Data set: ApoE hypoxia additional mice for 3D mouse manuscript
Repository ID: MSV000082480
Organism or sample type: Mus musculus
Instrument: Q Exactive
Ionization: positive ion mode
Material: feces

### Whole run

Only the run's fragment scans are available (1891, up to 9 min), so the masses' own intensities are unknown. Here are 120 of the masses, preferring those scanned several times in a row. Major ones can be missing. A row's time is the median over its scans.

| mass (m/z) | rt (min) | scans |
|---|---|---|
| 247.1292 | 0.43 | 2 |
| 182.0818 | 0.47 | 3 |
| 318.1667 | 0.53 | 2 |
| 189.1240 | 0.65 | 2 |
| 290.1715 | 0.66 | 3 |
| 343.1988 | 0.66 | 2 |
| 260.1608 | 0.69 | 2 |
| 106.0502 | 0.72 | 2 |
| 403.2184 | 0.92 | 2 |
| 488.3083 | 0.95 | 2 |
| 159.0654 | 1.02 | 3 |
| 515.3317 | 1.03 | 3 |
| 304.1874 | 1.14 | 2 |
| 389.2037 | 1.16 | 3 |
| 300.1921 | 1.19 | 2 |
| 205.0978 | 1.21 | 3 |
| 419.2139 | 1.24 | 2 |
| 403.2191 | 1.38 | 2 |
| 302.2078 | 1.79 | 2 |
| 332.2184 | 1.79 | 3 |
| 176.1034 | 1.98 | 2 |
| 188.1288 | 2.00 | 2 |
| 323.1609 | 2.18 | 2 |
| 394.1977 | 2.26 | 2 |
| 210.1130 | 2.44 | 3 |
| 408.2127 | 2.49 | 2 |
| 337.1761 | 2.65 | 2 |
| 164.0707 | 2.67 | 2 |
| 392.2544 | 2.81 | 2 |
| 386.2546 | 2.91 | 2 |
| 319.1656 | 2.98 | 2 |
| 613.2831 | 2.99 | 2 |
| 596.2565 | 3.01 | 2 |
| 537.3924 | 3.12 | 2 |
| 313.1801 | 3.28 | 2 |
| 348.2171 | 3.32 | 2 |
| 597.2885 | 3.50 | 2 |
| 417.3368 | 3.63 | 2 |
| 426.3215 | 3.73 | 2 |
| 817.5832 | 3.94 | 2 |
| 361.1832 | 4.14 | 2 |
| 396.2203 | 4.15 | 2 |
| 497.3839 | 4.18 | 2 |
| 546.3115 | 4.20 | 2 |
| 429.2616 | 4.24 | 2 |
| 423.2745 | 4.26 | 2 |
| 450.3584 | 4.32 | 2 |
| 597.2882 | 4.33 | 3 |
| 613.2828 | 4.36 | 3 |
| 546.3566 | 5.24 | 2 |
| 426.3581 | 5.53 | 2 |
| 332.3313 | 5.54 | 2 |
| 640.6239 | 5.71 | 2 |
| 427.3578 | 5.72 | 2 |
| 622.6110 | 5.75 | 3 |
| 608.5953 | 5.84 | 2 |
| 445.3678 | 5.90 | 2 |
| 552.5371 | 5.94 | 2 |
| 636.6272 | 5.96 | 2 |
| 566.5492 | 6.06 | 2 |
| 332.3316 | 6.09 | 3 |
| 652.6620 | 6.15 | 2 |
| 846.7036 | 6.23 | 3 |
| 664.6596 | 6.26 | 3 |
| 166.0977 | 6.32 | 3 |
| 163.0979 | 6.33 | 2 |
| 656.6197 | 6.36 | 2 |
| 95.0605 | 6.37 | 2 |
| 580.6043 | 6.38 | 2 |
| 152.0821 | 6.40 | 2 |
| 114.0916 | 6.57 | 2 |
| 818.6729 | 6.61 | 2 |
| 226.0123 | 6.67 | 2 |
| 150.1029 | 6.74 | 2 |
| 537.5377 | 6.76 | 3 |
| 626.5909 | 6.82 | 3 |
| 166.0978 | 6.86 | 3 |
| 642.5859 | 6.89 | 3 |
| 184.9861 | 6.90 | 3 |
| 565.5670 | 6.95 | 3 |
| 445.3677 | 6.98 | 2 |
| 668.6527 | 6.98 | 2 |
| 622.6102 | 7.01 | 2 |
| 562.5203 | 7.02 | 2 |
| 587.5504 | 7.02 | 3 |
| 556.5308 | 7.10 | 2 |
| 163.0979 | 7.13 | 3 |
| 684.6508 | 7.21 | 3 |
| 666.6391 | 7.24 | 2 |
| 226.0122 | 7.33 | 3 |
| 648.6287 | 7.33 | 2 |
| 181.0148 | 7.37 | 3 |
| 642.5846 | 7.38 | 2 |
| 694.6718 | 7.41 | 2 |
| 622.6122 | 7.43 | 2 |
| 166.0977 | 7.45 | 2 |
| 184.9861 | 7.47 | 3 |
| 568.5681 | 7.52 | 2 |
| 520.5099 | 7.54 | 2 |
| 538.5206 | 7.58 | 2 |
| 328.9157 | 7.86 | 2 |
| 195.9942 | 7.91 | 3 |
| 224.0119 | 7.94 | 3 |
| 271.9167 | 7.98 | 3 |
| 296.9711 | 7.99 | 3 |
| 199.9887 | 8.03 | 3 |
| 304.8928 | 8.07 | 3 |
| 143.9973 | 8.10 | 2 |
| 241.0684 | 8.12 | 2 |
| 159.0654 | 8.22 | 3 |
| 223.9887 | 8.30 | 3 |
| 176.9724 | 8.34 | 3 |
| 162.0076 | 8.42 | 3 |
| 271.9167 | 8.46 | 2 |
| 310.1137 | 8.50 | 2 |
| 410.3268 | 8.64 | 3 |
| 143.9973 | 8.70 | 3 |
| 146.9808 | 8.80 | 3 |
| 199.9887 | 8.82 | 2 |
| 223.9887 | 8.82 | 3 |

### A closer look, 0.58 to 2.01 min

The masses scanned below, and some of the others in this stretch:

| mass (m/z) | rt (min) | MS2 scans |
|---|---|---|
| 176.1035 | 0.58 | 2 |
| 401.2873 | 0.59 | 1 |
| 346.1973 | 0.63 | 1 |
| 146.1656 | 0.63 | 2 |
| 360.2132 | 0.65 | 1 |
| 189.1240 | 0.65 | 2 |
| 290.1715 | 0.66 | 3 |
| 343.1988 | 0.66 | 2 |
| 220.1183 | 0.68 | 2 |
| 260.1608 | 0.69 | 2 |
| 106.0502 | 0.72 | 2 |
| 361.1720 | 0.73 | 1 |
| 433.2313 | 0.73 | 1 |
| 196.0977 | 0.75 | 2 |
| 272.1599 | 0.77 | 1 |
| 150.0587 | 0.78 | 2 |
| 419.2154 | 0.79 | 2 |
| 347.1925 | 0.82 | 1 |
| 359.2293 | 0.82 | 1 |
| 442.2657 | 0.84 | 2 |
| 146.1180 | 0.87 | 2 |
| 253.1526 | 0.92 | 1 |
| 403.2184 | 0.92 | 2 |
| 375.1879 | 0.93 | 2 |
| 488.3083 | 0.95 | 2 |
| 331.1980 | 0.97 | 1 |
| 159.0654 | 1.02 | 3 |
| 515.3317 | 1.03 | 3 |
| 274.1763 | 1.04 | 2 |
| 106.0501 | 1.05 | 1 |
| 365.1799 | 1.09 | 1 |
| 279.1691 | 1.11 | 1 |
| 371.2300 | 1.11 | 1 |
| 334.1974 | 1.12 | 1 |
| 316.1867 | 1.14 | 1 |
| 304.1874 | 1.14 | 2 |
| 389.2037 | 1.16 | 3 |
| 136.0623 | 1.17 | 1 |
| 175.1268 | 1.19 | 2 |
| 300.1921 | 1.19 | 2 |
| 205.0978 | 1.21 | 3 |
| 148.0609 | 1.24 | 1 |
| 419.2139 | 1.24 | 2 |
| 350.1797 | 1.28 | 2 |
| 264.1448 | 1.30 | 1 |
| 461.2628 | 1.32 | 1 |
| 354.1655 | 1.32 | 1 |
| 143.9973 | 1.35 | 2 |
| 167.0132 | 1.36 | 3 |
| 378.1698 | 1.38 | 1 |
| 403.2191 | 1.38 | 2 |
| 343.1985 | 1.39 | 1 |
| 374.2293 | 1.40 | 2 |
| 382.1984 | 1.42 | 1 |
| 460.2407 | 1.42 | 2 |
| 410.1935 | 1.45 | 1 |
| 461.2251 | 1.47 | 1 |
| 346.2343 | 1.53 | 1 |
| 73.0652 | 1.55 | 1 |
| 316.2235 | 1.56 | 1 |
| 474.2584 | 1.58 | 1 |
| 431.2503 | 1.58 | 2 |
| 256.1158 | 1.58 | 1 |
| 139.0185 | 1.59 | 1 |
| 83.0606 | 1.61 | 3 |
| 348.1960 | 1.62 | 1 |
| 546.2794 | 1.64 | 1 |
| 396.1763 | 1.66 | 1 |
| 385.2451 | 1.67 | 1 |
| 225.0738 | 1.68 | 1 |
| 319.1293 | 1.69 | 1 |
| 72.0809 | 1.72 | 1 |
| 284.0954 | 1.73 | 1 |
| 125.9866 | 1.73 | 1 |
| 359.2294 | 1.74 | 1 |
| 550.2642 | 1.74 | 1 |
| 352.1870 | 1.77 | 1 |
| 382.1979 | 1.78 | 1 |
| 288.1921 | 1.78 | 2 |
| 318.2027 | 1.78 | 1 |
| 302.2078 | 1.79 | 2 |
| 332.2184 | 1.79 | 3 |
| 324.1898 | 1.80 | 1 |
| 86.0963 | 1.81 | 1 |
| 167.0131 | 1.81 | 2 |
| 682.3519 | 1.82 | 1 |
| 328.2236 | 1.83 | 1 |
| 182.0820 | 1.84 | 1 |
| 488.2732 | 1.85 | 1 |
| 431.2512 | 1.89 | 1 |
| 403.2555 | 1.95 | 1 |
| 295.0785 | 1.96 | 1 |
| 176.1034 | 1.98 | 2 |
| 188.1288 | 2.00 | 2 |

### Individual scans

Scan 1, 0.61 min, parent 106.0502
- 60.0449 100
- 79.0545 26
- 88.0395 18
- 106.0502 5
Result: [M+H]+ of C3H7NO3, probably SERINE, NC(CO)C(=O)O. Estimated probability 0.84. Class: Carboxylic acids and derivatives.
Structure candidates for C3H7NO3 [M+H]+, most likely first: SERINE, NC(CO)C(=O)O (0.84); not listed (0.16)
Annotated peaks: 60.0449 = C2H6NO+ (loss of CH2O2); 88.0395 = C3H6NO2+ (loss of H2O); 106.0502 = C3H8NO3+ (precursor)

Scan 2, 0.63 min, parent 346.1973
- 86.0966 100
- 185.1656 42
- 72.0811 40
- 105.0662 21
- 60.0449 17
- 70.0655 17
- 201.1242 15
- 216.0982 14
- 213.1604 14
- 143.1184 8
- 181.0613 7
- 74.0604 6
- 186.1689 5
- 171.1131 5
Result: C15H28N3O6+; most likely C15H27N3O6 as [M+H]+. No structure assigned. Estimated probability 0.98. Class: Polypeptides.
Structure candidates for C15H27N3O6 [M+H]+, most likely first: Val-Leu-Asp, CC(C)CC(NC(=O)C(N)C(C)C)C(=O)NC(CC(=O)O)C(=O)O (0.11); Val-Ile-Asp, CCC(C)C(NC(=O)C(N)C(C)C)C(=O)NC(CC(=O)O)C(=O)O (0.05); Leu-Val-Asp, CC(C)CC(N)C(=O)NC(C(=O)NC(CC(=O)O)C(=O)O)C(C)C (0.03); not listed (0.81)
Annotated peaks: 60.0449 = C2H6NO+; 70.0655 = C4H8N+; 72.0811 = C4H10N+; 74.0604 = C3H8NO+; 86.0966 = C5H12N+; 105.0662 = C3H9N2O2+; 143.1184 = C7H15N2O+; 171.1131 = C8H15N2O2+; 181.0613 = C8H9N2O3+; 185.1656 = C10H21N2O+; 201.1242 = C9H17N2O3+; 213.1604 = C11H21N2O2+; 216.0982 = C8H14N3O4+

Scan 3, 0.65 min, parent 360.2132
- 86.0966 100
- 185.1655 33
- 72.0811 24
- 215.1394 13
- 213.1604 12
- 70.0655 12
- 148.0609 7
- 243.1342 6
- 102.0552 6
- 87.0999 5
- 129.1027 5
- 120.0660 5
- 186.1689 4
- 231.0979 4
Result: Tentatively Leu-Val-Glu, CC(C)CC(N)C(=O)NC(C(=O)NC(CCC(=O)O)C(=O)O)C(C)C or a related isomer (C16H29N3O6, [M+H]+). Estimated probability 0.50. Class: Polypeptides.
Structure candidates for C16H29N3O6 [M+H]+, most likely first: Leu-Val-Glu, CC(C)CC(N)C(=O)NC(C(=O)NC(CCC(=O)O)C(=O)O)C(C)C (0.08); Val-Leu-Glu, CC(C)CC(NC(=O)C(N)C(C)C)C(=O)NC(CCC(=O)O)C(=O)O (0.06); not listed (0.86)
Annotated peaks: 70.0655 = C4H8N+; 72.0811 = C4H10N+; 86.0966 = C5H12N+; 102.0552 = C4H8NO2+; 120.0660 = C4H10NO3+; 129.1027 = C6H13N2O+; 148.0609 = C5H10NO4+; 185.1655 = C10H21N2O+; 213.1604 = C11H21N2O2+; 215.1394 = C10H19N2O3+; 231.0979 = C9H15N2O5+; 243.1342 = C11H19N2O4+

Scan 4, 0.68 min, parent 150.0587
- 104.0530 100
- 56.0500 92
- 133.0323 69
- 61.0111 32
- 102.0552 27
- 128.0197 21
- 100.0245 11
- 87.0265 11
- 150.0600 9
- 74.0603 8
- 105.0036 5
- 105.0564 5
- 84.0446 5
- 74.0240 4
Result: Neutral formula C5H11NO2S ([M+H]+); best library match Methionine, SMILES C(CC(N)C(=O)O)SC. Compound class: Organic acids and derivatives / Carboxylic acids and derivatives.
Annotated peaks: 56.0500 = C3H6N+ (loss of C2H6O2S); 61.0111 = C2H5S+ (loss of C3H7NO2); 74.0240 = C2H4NO2+ (loss of C3H8S); 74.0603 = C3H8NO+ (loss of C2H4OS); 84.0446 = C4H6NO+; 87.0265 = C4H7S+ (loss of CH5NO2); 102.0552 = C4H8NO2+ (loss of CH4S); 104.0530 = C4H10NS+ (loss of CH2O2); 133.0323 = C5H9O2S+ (loss of NH3); 150.0600 = C5H12NO2S+ (precursor)

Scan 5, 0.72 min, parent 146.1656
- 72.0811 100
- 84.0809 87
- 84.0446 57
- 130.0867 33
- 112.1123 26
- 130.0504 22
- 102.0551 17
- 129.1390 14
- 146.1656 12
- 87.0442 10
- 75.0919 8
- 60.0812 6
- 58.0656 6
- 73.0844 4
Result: spermidine, NCCCCNCCCN; C7H19N3, [M+H]+. No standard was run. Some main peaks are unassigned, so the spectrum may be mixed.

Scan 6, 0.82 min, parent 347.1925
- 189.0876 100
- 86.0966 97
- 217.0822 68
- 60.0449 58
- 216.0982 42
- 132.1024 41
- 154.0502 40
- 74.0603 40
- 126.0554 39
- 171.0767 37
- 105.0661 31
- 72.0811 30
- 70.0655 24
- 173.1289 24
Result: C14H27N4O6+; most likely C14H26N4O6 as [M+H]+. No structure assigned. Estimated probability 0.84.
Annotated peaks: 60.0449 = C2H6NO+; 70.0655 = C4H8N+; 72.0811 = C4H10N+; 74.0603 = C3H8NO+; 86.0966 = C5H12N+; 105.0661 = C3H9N2O2+; 126.0554 = C6H8NO2+; 132.1024 = C6H14NO2+; 154.0502 = C7H8NO3+; 171.0767 = C7H11N2O3+; 173.1289 = C8H17N2O2+; 189.0876 = C7H13N2O4+; 216.0982 = C8H14N3O4+; 217.0822 = C8H13N2O5+

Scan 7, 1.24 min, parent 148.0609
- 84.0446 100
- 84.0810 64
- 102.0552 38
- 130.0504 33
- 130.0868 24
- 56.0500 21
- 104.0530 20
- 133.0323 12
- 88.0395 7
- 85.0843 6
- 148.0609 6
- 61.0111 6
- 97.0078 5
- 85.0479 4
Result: Level 3: C5H9NO4 | [M+H]+ | glutamic acid or isomer | NC(CCC(=O)O)C(=O)O. (Organic acids and derivatives > Carboxylic acids and derivatives).
Annotated peaks: 56.0500 = C3H6N+ (loss of C2H4O4); 84.0446 = C4H6NO+ (loss of CH2O2 + H2O); 88.0395 = C3H6NO2+ (loss of C2H4O2); 102.0552 = C4H8NO2+ (loss of CH2O2); 130.0504 = C5H8NO3+ (loss of H2O); 148.0609 = C5H10NO4+ (precursor)

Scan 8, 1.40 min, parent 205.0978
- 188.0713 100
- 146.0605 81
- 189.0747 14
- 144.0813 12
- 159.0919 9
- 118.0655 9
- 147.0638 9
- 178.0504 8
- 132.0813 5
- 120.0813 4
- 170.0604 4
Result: Tryptophan, C11H12N2O2, [M+H]+, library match (level 2). SMILES NC(Cc1c[nH]c2ccccc12)C(=O)O Could also be O=C(O)CNCc1c[nH]c2ccccc12. (Organoheterocyclic compounds > Indoles and derivatives).
Annotated peaks: 118.0655 = C8H8N+ (loss of C3H5NO2); 132.0813 = C9H10N+ (loss of C2H3NO2); 144.0813 = C10H10N+ (loss of CH3NO2); 146.0605 = C9H8NO+ (loss of C2H5NO); 159.0919 = C10H11N2+ (loss of CH2O2); 170.0604 = C11H8NO+ (loss of H2O + NH3); 188.0713 = C11H10NO2+ (loss of NH3)

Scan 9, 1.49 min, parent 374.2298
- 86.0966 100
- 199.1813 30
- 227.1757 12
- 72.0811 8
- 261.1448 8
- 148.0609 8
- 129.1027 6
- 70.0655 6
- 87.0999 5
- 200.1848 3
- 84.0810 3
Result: Tentatively Ile-Ile-Glu, CCC(C)C(N)C(=O)NC(C(=O)NC(CCC(=O)O)C(=O)O)C(C)CC or a related isomer (C17H31N3O6, [M+H]+). Estimated probability 0.51.
Structure candidates for C17H31N3O6 [M+H]+, most likely first: Ile-Ile-Glu, CCC(C)C(N)C(=O)NC(C(=O)NC(CCC(=O)O)C(=O)O)C(C)CC (0.16); Leu-Leu-Glu, CC(C)CC(N)C(=O)NC(CC(C)C)C(=O)NC(CCC(=O)O)C(=O)O (0.10); Ile-Leu-Glu, CCC(C)C(N)C(=O)NC(CC(C)C)C(=O)NC(CCC(=O)O)C(=O)O (0.07); Leu-Ile-Glu, CCC(C)C(NC(=O)C(N)CC(C)C)C(=O)NC(CCC(=O)O)C(=O)O (0.05); not listed (0.62)
Annotated peaks: 70.0655 = C4H8N+; 72.0811 = C4H10N+; 86.0966 = C5H12N+; 129.1027 = C6H13N2O+; 148.0609 = C5H10NO4+; 199.1813 = C11H23N2O+; 227.1757 = C12H23N2O2+; 261.1448 = C11H21N2O5+

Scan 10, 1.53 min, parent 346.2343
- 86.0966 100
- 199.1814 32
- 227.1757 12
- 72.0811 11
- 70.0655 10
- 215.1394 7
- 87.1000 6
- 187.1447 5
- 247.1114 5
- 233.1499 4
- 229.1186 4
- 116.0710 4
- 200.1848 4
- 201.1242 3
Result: Tentatively Leu-Leu-Thr, CC(C)CC(N)C(=O)NC(CC(C)C)C(=O)NC(C(=O)O)C(C)O or a related isomer (C16H31N3O5, [M+H]+). Estimated probability 0.50. Class: Polypeptides.
Annotated peaks: 70.0655 = C4H8N+; 72.0811 = C4H10N+; 86.0966 = C5H12N+; 187.1447 = C9H19N2O2+; 199.1814 = C11H23N2O+; 215.1394 = C10H19N2O3+; 227.1757 = C12H23N2O2+; 233.1499 = C10H21N2O4+

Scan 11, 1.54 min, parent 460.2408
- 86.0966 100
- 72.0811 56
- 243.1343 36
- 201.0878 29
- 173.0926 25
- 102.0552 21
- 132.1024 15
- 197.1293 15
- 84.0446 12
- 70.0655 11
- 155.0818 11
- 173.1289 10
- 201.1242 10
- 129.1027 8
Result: C19H34N5O8+; most likely C19H33N5O8 as [M+H]+. No structure assigned. Estimated probability 0.85.
Annotated peaks: 70.0655 = C4H8N+; 72.0811 = C4H10N+; 84.0446 = C4H6NO+; 86.0966 = C5H12N+; 102.0552 = C4H8NO2+; 129.1027 = C6H13N2O+; 132.1024 = C6H14NO2+; 155.0818 = C7H11N2O2+; 173.0926 = C7H13N2O3+; 173.1289 = C8H17N2O2+; 197.1293 = C10H17N2O2+; 201.0878 = C8H13N2O4+; 201.1242 = C9H17N2O3+; 243.1343 = C11H19N2O4+

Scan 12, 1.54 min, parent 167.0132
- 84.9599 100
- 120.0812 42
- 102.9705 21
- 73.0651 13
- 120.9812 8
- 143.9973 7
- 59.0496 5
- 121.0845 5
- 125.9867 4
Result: Reads as inorganic or metal-containing ion. Estimated probability 0.80.

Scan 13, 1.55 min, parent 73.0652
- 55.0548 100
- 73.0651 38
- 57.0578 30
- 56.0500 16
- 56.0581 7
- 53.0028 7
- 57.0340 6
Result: C4H9O+; most likely C4H8O as [M+H]+. No structure assigned. Estimated probability 0.97. Class: Organooxygen compounds.
Structure candidates for C4H8O [M+H]+, most likely first: 2-methylpropanal, CC(C)C=O (0.39); Butanone, CCC(C)=O (0.11); not listed (0.50)
Annotated peaks: 55.0548 = C4H7+ (loss of H2O); 57.0340 = C3H5O+ (loss of CH4); 73.0651 = C4H9O+ (precursor)

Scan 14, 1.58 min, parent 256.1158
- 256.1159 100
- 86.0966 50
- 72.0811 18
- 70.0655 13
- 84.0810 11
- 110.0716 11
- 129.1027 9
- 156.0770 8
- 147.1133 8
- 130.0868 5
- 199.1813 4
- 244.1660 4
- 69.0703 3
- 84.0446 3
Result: [M+Na]+ of C10H19NO5; best candidate, uncertain: Hopantenic acid, CC(C)(CO)C(O)C(=O)NCCCC(=O)O. Estimated probability 0.65.
Structure candidates for C10H19NO5 [M+Na]+, most likely first: Hopantenic acid, CC(C)(CO)C(O)C(=O)NCCCC(=O)O (0.65); not listed (0.35)
Annotated peaks: 69.0703 = C5H9+; 70.0655 = C4H8N+; 72.0811 = C4H10N+; 84.0446 = C4H6NO+; 84.0810 = C5H10N+; 86.0966 = C5H12N+; 130.0868 = C6H12NO2+; 256.1159 = C10H19NNaO5+ (precursor)

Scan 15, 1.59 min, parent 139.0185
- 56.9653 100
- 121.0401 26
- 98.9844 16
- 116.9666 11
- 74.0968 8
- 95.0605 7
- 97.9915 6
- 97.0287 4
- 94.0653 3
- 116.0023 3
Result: Reads as inorganic or metal-containing ion. This scan alone may not settle the call. Estimated probability 0.78.

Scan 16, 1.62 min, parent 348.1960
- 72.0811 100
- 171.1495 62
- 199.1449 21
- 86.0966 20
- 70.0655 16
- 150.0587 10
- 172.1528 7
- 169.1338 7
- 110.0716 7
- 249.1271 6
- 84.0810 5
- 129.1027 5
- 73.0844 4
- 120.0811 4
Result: Tentatively Val-Val-Met, CSCCC(NC(=O)C(NC(=O)C(N)C(C)C)C(C)C)C(=O)O or a related isomer (C15H29N3O4S, [M+H]+). Estimated probability 0.55.
Annotated peaks: 70.0655 = C4H8N+; 72.0811 = C4H10N+; 84.0810 = C5H10N+; 86.0966 = C5H12N+; 110.0716 = C5H8N3+; 120.0811 = C8H10N+; 129.1027 = C6H13N2O+; 150.0587 = C5H12NO2S+; 169.1338 = C9H17N2O+; 171.1495 = C9H19N2O+; 199.1449 = C10H19N2O2+; 249.1271 = C10H21N2O3S+ (loss of C5H9NO)

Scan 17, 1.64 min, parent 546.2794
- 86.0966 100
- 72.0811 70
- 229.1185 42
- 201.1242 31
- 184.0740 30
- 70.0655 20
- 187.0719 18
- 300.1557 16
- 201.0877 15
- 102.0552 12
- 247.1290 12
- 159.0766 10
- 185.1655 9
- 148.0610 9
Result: By mass alone: 159.0766 C6H11N2O3+, 148.0610 C5H10NO4+, 102.0552 C4H8NO2+, 86.0966 C5H12N+, 72.0811 C4H10N+, 70.0655 C4H8N+. Commonly read as 70.0655 (proline immonium), though other structures fit. Formula: undetermined. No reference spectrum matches.

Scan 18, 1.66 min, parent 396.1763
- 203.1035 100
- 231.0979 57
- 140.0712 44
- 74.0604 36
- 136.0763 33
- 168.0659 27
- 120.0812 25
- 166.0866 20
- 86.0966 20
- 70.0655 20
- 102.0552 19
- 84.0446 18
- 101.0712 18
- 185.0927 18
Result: Tentatively Thr-Glu-Phe, CC(O)C(N)C(=O)NC(CCC(=O)O)C(=O)NC(Cc1ccccc1)C(=O)O or a related isomer (C18H25N3O7, [M+H]+). Estimated probability 0.53.
Annotated peaks: 70.0655 = C4H8N+; 74.0604 = C3H8NO+; 84.0446 = C4H6NO+; 86.0966 = C5H12N+; 101.0712 = C4H9N2O+; 102.0552 = C4H8NO2+; 120.0812 = C8H10N+; 136.0763 = C8H10NO+; 140.0712 = C7H10NO2+; 166.0866 = C9H12NO2+; 168.0659 = C8H10NO3+; 185.0927 = C8H13N2O3+; 203.1035 = C8H15N2O4+; 231.0979 = C9H15N2O5+

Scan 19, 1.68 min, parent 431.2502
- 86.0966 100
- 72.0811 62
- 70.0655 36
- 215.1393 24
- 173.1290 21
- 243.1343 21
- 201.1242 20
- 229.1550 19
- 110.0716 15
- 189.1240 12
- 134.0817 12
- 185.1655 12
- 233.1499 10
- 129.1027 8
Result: Tentatively CCC(C)C(N)C(=O)NC(C)C(=O)NC(C(=O)NC(CCC(=O)O)C(=O)O)C(C)C or a related isomer (C19H34N4O7, [M+H]+). Estimated probability 0.51.
Annotated peaks: 70.0655 = C4H8N+; 72.0811 = C4H10N+; 86.0966 = C5H12N+; 110.0716 = C5H8N3+; 129.1027 = C6H13N2O+; 134.0817 = C5H12NO3+; 173.1290 = C8H17N2O2+; 185.1655 = C10H21N2O+; 189.1240 = C8H17N2O3+; 201.1242 = C9H17N2O3+; 215.1393 = C10H19N2O3+; 229.1550 = C11H21N2O3+; 233.1499 = C10H21N2O4+; 243.1343 = C11H19N2O4+

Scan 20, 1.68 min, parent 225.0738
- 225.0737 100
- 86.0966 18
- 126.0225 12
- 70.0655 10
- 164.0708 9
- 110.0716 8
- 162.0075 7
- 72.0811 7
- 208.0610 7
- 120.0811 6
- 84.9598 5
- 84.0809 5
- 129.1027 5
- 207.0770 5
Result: By mass alone: 120.0811 C8H10N+, 110.0716 C5H8N3+, 72.0811 C4H10N+, 70.0655 C4H8N+. Commonly read as 120.0811 (phenylalanine immonium), 110.0716 (histidine immonium), 70.0655 (proline immonium), though other structures fit. Formula: undetermined. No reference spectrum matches.

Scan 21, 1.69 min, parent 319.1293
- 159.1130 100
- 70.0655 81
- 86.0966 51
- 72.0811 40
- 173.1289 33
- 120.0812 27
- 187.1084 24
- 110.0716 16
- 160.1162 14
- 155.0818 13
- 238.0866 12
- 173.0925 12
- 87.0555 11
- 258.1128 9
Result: The ion is C16H19N2O5+. This scan alone may not settle the call. Estimated probability 0.94.
Annotated peaks: 70.0655 = C4H8N+; 72.0811 = C4H10N+; 86.0966 = C5H12N+; 87.0555 = C3H7N2O+; 120.0812 = C8H10N+; 155.0818 = C7H11N2O2+; 173.0925 = C7H13N2O3+; 187.1084 = C8H15N2O3+; 238.0866 = C15H12NO2+; 258.1128 = C15H16NO3+ (loss of CH3NO2)

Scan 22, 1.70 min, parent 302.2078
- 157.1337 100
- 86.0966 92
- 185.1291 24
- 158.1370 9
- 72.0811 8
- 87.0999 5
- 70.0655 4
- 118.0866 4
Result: Tentatively Ala-Ile-Val, CCC(C)C(NC(=O)C(C)N)C(=O)NC(C(=O)O)C(C)C or a related isomer (C14H27N3O4, [M+H]+). Estimated probability 0.58.
Annotated peaks: 70.0655 = C4H8N+; 72.0811 = C4H10N+; 86.0966 = C5H12N+; 118.0866 = C5H12NO2+; 157.1337 = C8H17N2O+; 185.1291 = C9H17N2O2+

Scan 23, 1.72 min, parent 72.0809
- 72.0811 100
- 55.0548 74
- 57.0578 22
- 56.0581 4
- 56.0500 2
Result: The ion is C4H10N+. May be an in-source fragment. Estimated probability 1.00.
Annotated peaks: 55.0548 = C4H7+ (loss of NH3); 72.0811 = C4H10N+ (precursor)

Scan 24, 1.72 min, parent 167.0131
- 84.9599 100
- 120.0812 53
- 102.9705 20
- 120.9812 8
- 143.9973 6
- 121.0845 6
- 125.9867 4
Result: Reads as calcium adduct ion (CaC5H7N2O2+). Estimated probability 0.86.

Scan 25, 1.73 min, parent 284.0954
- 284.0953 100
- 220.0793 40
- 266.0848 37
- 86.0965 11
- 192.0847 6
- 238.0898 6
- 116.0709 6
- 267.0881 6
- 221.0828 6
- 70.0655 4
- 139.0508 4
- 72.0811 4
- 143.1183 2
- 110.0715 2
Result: [M+H]+ of C13H17NO4S; best candidate, uncertain: O=C(O)C(CCS)NC(Cc1ccccc1)C(=O)O. Estimated probability 0.68.
Structure candidates for C13H17NO4S [M+H]+, most likely first: O=C(O)C(CCS)NC(Cc1ccccc1)C(=O)O (0.68); not listed (0.32)
Annotated peaks: 70.0655 = C4H8N+; 72.0811 = C4H10N+; 86.0965 = C5H12N+; 116.0709 = C5H10NO2+; 192.0847 = C11H14NS+ (loss of C2H4O4); 220.0793 = C12H14NOS+ (loss of CH2O2 + H2O); 238.0898 = C12H16NO2S+ (loss of CH2O2); 266.0848 = C13H16NO3S+ (loss of H2O); 284.0953 = C13H18NO4S+ (precursor)

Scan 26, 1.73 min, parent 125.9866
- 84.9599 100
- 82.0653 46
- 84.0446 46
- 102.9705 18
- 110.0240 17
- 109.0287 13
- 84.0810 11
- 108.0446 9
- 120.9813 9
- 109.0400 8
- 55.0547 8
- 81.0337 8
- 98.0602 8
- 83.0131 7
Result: Formula: undetermined. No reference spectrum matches.

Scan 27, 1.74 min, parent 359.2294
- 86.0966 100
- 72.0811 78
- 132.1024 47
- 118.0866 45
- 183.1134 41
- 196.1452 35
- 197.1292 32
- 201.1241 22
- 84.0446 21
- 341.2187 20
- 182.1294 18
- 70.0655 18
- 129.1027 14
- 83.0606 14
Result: Tentatively Gln-Val-Leu, CC(C)CC(NC(=O)C(NC(=O)C(N)CCC(N)=O)C(C)C)C(=O)O or a related isomer (C16H30N4O5, [M+H]+). Estimated probability 0.51.
Structure candidates for C16H30N4O5 [M+H]+, most likely first: Gln-Val-Leu, CC(C)CC(NC(=O)C(NC(=O)C(N)CCC(N)=O)C(C)C)C(=O)O (0.33); Gln-Val-Ile, CCC(C)C(NC(=O)C(NC(=O)C(N)CCC(N)=O)C(C)C)C(=O)O (0.12); not listed (0.55)
Annotated peaks: 70.0655 = C4H8N+; 72.0811 = C4H10N+; 83.0606 = C4H7N2+; 84.0446 = C4H6NO+; 86.0966 = C5H12N+; 118.0866 = C5H12NO2+; 129.1027 = C6H13N2O+; 132.1024 = C6H14NO2+; 182.1294 = C9H16N3O+; 183.1134 = C9H15N2O2+; 196.1452 = C10H18N3O+; 197.1292 = C10H17N2O2+; 201.1241 = C9H17N2O3+; 341.2187 = C16H29N4O4+ (loss of H2O)

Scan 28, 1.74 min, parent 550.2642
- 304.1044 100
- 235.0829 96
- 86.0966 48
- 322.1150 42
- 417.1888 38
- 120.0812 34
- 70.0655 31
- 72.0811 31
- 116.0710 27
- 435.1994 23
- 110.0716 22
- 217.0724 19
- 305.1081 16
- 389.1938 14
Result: C24H36N7O8+; most likely C24H35N7O8 as [M+H]+. No structure assigned. Estimated probability 0.83. Class: Polypeptides.
Annotated peaks: 70.0655 = C4H8N+; 72.0811 = C4H10N+; 86.0966 = C5H12N+; 110.0716 = C5H8N3+; 116.0710 = C5H10NO2+; 120.0812 = C8H10N+; 217.0724 = C10H9N4O2+; 235.0829 = C10H11N4O3+; 322.1150 = C13H16N5O5+; 417.1888 = C19H25N6O5+; 435.1994 = C19H27N6O6+

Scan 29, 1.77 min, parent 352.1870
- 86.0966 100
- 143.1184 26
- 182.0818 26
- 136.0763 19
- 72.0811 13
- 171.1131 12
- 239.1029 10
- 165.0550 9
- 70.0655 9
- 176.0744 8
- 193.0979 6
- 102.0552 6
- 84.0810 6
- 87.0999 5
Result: C17H26N3O5+; most likely C17H25N3O5 as [M+H]+. No structure assigned. Estimated probability 0.99.
Structure candidates for C17H25N3O5 [M+H]+, most likely first: Gly-Leu-Tyr, CC(C)CC(NC(=O)CN)C(=O)NC(Cc1ccc(O)cc1)C(=O)O (0.07); Gly-Ile-Tyr, CCC(C)C(NC(=O)CN)C(=O)NC(Cc1ccc(O)cc1)C(=O)O (0.06); Ile-Gly-Tyr, CCC(C)C(N)C(=O)NCC(=O)NC(Cc1ccc(O)cc1)C(=O)O (0.06); Leu-Gly-Tyr, CC(C)CC(N)C(=O)NCC(=O)NC(Cc1ccc(O)cc1)C(=O)O (0.05); not listed (0.76)
Annotated peaks: 70.0655 = C4H8N+; 72.0811 = C4H10N+; 84.0810 = C5H10N+; 86.0966 = C5H12N+; 102.0552 = C4H8NO2+; 136.0763 = C8H10NO+; 143.1184 = C7H15N2O+; 165.0550 = C9H9O3+; 171.1131 = C8H15N2O2+; 182.0818 = C9H12NO3+; 193.0979 = C10H13N2O2+; 239.1029 = C11H15N2O4+

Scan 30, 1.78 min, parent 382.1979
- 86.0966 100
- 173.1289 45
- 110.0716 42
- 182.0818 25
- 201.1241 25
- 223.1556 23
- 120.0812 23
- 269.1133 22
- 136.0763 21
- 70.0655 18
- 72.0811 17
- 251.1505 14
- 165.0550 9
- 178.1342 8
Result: Tentatively Ile-Ser-Tyr, CCC(C)C(N)C(=O)NC(CO)C(=O)NC(Cc1ccc(O)cc1)C(=O)O or a related isomer (C18H27N3O6, [M+H]+). Estimated probability 0.51. Class: Polypeptides.
Annotated peaks: 70.0655 = C4H8N+; 72.0811 = C4H10N+; 86.0966 = C5H12N+; 110.0716 = C5H8N3+; 120.0812 = C8H10N+; 136.0763 = C8H10NO+; 165.0550 = C9H9O3+; 173.1289 = C8H17N2O2+; 178.1342 = C10H16N3+; 182.0818 = C9H12NO3+; 201.1241 = C9H17N2O3+; 251.1505 = C11H23O6+; 269.1133 = C12H17N2O5+

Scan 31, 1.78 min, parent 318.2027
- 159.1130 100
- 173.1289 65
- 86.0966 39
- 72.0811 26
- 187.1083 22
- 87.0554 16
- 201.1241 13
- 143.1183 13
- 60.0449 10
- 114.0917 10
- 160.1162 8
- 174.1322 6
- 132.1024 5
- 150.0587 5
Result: C14H28N3O5+; most likely C14H27N3O5 as [M+H]+. No structure assigned. Estimated probability 0.99. Class: Carboxylic acids and derivatives.
Structure candidates for C14H27N3O5 [M+H]+, most likely first: Ser-Val-Ile, CCC(C)C(NC(=O)C(NC(=O)C(N)CO)C(C)C)C(=O)O (0.20); Ser-Val-Leu, CC(C)CC(NC(=O)C(NC(=O)C(N)CO)C(C)C)C(=O)O (0.15); Ser-Leu-Val, CC(C)CC(NC(=O)C(N)CO)C(=O)NC(C(=O)O)C(C)C (0.07); not listed (0.58)
Annotated peaks: 60.0449 = C2H6NO+; 72.0811 = C4H10N+; 86.0966 = C5H12N+; 87.0554 = C3H7N2O+; 114.0917 = C6H12NO+; 132.1024 = C6H14NO2+; 143.1183 = C7H15N2O+; 159.1130 = C7H15N2O2+; 173.1289 = C8H17N2O2+; 187.1083 = C8H15N2O3+; 201.1241 = C9H17N2O3+

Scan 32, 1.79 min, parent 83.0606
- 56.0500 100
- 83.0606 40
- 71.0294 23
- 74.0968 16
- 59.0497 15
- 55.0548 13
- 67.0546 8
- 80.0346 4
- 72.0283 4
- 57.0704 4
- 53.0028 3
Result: C4H7N2+; most likely C4H6N2 as [M+H]+. No structure assigned. Estimated probability 0.97.
Structure candidates for C4H6N2 [M+H]+, most likely first: Fomepizole, Cc1cn[nH]c1 (0.31); 4-methylimidazole, Cc1cnc[nH]1 (0.06); not listed (0.63)
Annotated peaks: 56.0500 = C3H6N+ (loss of HCN); 83.0606 = C4H7N2+ (precursor)

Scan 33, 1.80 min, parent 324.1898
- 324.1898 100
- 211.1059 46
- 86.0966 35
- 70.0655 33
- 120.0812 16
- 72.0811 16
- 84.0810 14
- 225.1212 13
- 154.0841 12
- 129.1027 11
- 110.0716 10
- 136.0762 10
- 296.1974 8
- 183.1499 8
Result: Elutes with scan 22, and together they fit one molecule, C14H27N3O4, as [M+H]+ there and [M+Na]+ here. That would make the ion C14H27N3NaO4+.
Annotated peaks: 70.0655 = C4H8N+; 72.0811 = C4H10N+; 84.0810 = C5H10N+; 86.0966 = C5H12N+; 110.0716 = C5H8N3+; 120.0812 = C8H10N+; 129.1027 = C6H13N2O+; 136.0762 = C8H10NO+; 154.0841 = C6H13NNaO2+; 183.1499 = C10H19N2O+; 211.1059 = C8H16N2NaO3+; 225.1212 = C9H18N2NaO3+ (loss of C5H9NO); 324.1898 = C14H27N3NaO4+ (precursor)

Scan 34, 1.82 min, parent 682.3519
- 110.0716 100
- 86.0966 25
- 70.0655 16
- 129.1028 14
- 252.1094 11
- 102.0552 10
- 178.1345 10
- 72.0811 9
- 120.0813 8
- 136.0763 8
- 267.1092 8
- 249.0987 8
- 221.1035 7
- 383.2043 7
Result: C29H48N9O10+; most likely C29H47N9O10 as [M+H]+. No structure assigned. Estimated probability 0.89. Class: Polypeptides.
Annotated peaks: 70.0655 = C4H8N+; 72.0811 = C4H10N+; 86.0966 = C5H12N+; 102.0552 = C4H8NO2+; 110.0716 = C5H8N3+; 120.0813 = C8H10N+; 129.1028 = C6H13N2O+; 136.0763 = C8H10NO+; 178.1345 = C10H16N3+; 221.1035 = C10H13N4O2+; 249.0987 = C11H13N4O3+; 252.1094 = C10H14N5O3+; 267.1092 = C11H15N4O4+

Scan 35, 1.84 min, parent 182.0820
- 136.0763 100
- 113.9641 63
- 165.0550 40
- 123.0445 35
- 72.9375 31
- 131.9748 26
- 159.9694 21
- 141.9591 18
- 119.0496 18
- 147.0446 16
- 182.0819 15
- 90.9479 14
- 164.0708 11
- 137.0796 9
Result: [M+H]+ of C9H11NO3; probably Tyrosine, NC(Cc1ccc(O)cc1)C(=O)O or a near isomer. Estimated probability 0.88. Class: Carboxylic acids and derivatives.
Structure candidates for C9H11NO3 [M+H]+, most likely first: Tyrosine, NC(Cc1ccc(O)cc1)C(=O)O (0.47); not listed (0.53)
Annotated peaks: 119.0496 = C8H7O+ (loss of CH5NO2); 123.0445 = C7H7O2+ (loss of C2H5NO); 136.0763 = C8H10NO+ (loss of CH2O2); 147.0446 = C9H7O2+ (loss of H2O + NH3); 164.0708 = C9H10NO2+ (loss of H2O); 165.0550 = C9H9O3+ (loss of NH3); 182.0819 = C9H12NO3+ (precursor)

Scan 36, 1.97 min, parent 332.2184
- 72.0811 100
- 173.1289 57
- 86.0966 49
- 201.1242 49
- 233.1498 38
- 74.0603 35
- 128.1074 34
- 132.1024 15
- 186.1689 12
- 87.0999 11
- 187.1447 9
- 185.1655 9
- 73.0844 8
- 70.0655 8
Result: C15H30N3O5+; most likely C15H29N3O5 as [M+H]+. No structure assigned. Estimated probability 0.96.
Structure candidates for C15H29N3O5 [M+H]+, most likely first: Leu-Thr-Val, CC(C)CC(N)C(=O)NC(C(=O)NC(C(=O)O)C(C)C)C(C)O (0.07); Val-Thr-Leu, CC(C)CC(NC(=O)C(NC(=O)C(N)C(C)C)C(C)O)C(=O)O (0.07); not listed (0.86)
Annotated peaks: 70.0655 = C4H8N+; 72.0811 = C4H10N+; 74.0603 = C3H8NO+; 86.0966 = C5H12N+; 128.1074 = C7H14NO+; 132.1024 = C6H14NO2+; 173.1289 = C8H17N2O2+; 185.1655 = C10H21N2O+; 187.1447 = C9H19N2O2+; 201.1242 = C9H17N2O3+; 233.1498 = C10H21N2O4+ (loss of C5H9NO)

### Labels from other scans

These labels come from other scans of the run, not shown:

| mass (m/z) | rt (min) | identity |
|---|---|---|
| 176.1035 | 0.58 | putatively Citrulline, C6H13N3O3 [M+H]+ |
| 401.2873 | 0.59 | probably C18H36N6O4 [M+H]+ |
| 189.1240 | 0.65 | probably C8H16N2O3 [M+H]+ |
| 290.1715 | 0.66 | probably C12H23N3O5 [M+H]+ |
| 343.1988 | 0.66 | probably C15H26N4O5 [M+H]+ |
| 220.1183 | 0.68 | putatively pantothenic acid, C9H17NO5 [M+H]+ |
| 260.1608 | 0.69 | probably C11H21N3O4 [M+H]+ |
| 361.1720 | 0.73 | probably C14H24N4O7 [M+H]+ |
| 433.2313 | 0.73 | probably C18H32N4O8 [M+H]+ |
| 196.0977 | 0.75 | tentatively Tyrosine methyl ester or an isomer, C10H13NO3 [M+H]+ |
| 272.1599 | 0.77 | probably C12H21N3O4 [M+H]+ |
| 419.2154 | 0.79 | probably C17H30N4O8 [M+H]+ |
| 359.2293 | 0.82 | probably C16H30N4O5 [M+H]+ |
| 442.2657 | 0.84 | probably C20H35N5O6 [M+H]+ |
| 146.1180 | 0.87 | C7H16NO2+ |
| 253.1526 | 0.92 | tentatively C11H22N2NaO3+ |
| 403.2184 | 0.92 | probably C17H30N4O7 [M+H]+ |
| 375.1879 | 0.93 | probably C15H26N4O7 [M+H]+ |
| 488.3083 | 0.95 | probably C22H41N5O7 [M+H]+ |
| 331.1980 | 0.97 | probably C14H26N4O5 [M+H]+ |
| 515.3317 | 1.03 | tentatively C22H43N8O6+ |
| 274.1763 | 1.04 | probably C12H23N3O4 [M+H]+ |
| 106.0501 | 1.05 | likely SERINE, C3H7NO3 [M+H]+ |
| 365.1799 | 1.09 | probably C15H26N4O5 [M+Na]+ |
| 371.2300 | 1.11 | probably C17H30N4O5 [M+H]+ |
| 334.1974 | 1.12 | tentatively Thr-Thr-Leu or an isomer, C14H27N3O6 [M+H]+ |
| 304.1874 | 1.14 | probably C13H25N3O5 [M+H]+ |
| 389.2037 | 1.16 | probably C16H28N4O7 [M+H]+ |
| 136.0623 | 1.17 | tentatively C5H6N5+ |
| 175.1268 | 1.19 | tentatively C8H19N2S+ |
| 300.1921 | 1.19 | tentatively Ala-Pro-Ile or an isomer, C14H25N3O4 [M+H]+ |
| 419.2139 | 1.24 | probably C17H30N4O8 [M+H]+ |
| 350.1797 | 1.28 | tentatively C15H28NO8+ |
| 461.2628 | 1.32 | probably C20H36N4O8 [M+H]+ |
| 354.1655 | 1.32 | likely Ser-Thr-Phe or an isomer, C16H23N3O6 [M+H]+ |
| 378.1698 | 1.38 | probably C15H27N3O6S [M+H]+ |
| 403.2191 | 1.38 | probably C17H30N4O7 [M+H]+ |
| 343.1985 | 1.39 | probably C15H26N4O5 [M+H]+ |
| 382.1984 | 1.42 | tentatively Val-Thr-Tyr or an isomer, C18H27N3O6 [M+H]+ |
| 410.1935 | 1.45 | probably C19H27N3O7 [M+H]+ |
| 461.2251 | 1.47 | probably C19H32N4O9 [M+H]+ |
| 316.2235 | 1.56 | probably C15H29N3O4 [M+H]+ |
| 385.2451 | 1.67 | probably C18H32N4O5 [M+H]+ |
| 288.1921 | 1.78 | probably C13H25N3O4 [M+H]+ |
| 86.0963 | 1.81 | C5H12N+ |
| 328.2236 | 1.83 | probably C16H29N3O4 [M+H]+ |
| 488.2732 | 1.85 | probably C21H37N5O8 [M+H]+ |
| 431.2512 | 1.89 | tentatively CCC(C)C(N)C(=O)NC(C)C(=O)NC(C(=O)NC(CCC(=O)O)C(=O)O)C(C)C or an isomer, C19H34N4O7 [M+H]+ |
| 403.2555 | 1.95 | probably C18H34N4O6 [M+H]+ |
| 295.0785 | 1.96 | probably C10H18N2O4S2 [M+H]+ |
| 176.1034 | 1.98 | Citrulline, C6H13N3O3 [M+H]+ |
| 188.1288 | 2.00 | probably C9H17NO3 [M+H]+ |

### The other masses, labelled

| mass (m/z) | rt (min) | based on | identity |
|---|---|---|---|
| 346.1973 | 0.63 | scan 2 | probably C15H27N3O6 [M+H]+ |
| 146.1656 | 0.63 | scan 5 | likely spermidine, C7H19N3 [M+H]+ (the spectrum may be mixed) |
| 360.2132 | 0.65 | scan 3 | tentatively Leu-Val-Glu or an isomer, C16H29N3O6 [M+H]+ |
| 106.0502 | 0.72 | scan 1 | likely SERINE, C3H7NO3 [M+H]+ |
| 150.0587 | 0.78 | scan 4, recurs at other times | putatively Methionine, C5H11NO2S [M+H]+ (perhaps background, or a peak's tail) |
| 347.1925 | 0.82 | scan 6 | probably C14H26N4O6 [M+H]+ |
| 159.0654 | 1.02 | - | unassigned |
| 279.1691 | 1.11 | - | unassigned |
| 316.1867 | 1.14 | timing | probably [M+H-H2O]+ of the molecule that gives 334.1974 (tentatively Thr-Thr-Leu or an isomer) |
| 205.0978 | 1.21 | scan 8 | putatively Tryptophan or an isomer, C11H12N2O2 [M+H]+ |
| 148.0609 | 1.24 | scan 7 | tentatively glutamic acid or an isomer, C5H9NO4 [M+H]+ |
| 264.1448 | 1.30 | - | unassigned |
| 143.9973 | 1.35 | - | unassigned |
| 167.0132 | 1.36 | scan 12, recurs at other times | probably an inorganic or metal-containing ion (perhaps background, or a peak's tail) |
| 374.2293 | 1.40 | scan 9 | tentatively Ile-Ile-Glu or an isomer, C17H31N3O6 [M+H]+ |
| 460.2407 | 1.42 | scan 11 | probably C19H33N5O8 [M+H]+ |
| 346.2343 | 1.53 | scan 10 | tentatively Leu-Leu-Thr or an isomer, C16H31N3O5 [M+H]+ |
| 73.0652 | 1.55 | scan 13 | probably C4H8O [M+H]+ |
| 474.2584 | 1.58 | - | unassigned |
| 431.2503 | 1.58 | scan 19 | tentatively CCC(C)C(N)C(=O)NC(C)C(=O)NC(C(=O)NC(CCC(=O)O)C(=O)O)C(C)C or an isomer, C19H34N4O7 [M+H]+ |
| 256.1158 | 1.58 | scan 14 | tentatively Hopantenic acid, C10H19NO5 [M+Na]+ |
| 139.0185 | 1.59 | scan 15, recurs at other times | probably an inorganic or metal-containing ion (perhaps background, or a peak's tail) |
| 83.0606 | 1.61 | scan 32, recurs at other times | probably C4H6N2 [M+H]+ (perhaps background, or a peak's tail) |
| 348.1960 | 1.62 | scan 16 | tentatively Val-Val-Met or an isomer, C15H29N3O4S [M+H]+ |
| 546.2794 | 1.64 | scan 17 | unassigned |
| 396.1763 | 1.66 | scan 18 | tentatively Thr-Glu-Phe or an isomer, C18H25N3O7 [M+H]+ |
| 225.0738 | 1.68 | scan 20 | unassigned |
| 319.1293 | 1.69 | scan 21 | probably C16H19N2O5+ |
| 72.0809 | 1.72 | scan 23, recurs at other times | C4H10N+ (perhaps background, or a peak's tail) |
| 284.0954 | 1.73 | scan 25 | tentatively O=C(O)C(CCS)NC(Cc1ccccc1)C(=O)O, C13H17NO4S [M+H]+ |
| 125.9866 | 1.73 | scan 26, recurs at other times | unassigned (perhaps background, or a peak's tail) |
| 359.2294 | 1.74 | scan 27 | tentatively Gln-Val-Leu or an isomer, C16H30N4O5 [M+H]+ |
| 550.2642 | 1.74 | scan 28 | probably C24H35N7O8 [M+H]+ |
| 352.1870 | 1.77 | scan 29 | probably C17H25N3O5 [M+H]+ |
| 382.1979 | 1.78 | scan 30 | tentatively Ile-Ser-Tyr or an isomer, C18H27N3O6 [M+H]+ |
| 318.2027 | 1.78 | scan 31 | probably C14H27N3O5 [M+H]+ |
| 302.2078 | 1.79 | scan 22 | tentatively Ala-Ile-Val or an isomer, C14H27N3O4 [M+H]+ |
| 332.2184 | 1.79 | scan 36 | probably C15H29N3O5 [M+H]+ |
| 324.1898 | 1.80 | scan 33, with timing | probably [M+Na]+ of the molecule that gives 302.2078 (tentatively Ala-Ile-Val or an isomer) |
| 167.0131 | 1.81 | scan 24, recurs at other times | probably a calcium adduct ion (perhaps background, or a peak's tail) |
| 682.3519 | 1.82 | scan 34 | probably C29H47N9O10 [M+H]+ |
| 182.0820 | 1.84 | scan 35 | likely Tyrosine or an isomer, C9H11NO3 [M+H]+ |

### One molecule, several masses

- At 1.12 min, 2 masses probably come from one molecule, tentatively Thr-Thr-Leu or an isomer (C14H27N3O6): 334.1974 [M+H]+ and 316.1867 [M+H-H2O]+.
- At 1.79 min, 2 masses probably come from one molecule, tentatively Ala-Ile-Val or an isomer (C14H27N3O4): 302.2078 [M+H]+ and 324.1898 [M+Na]+.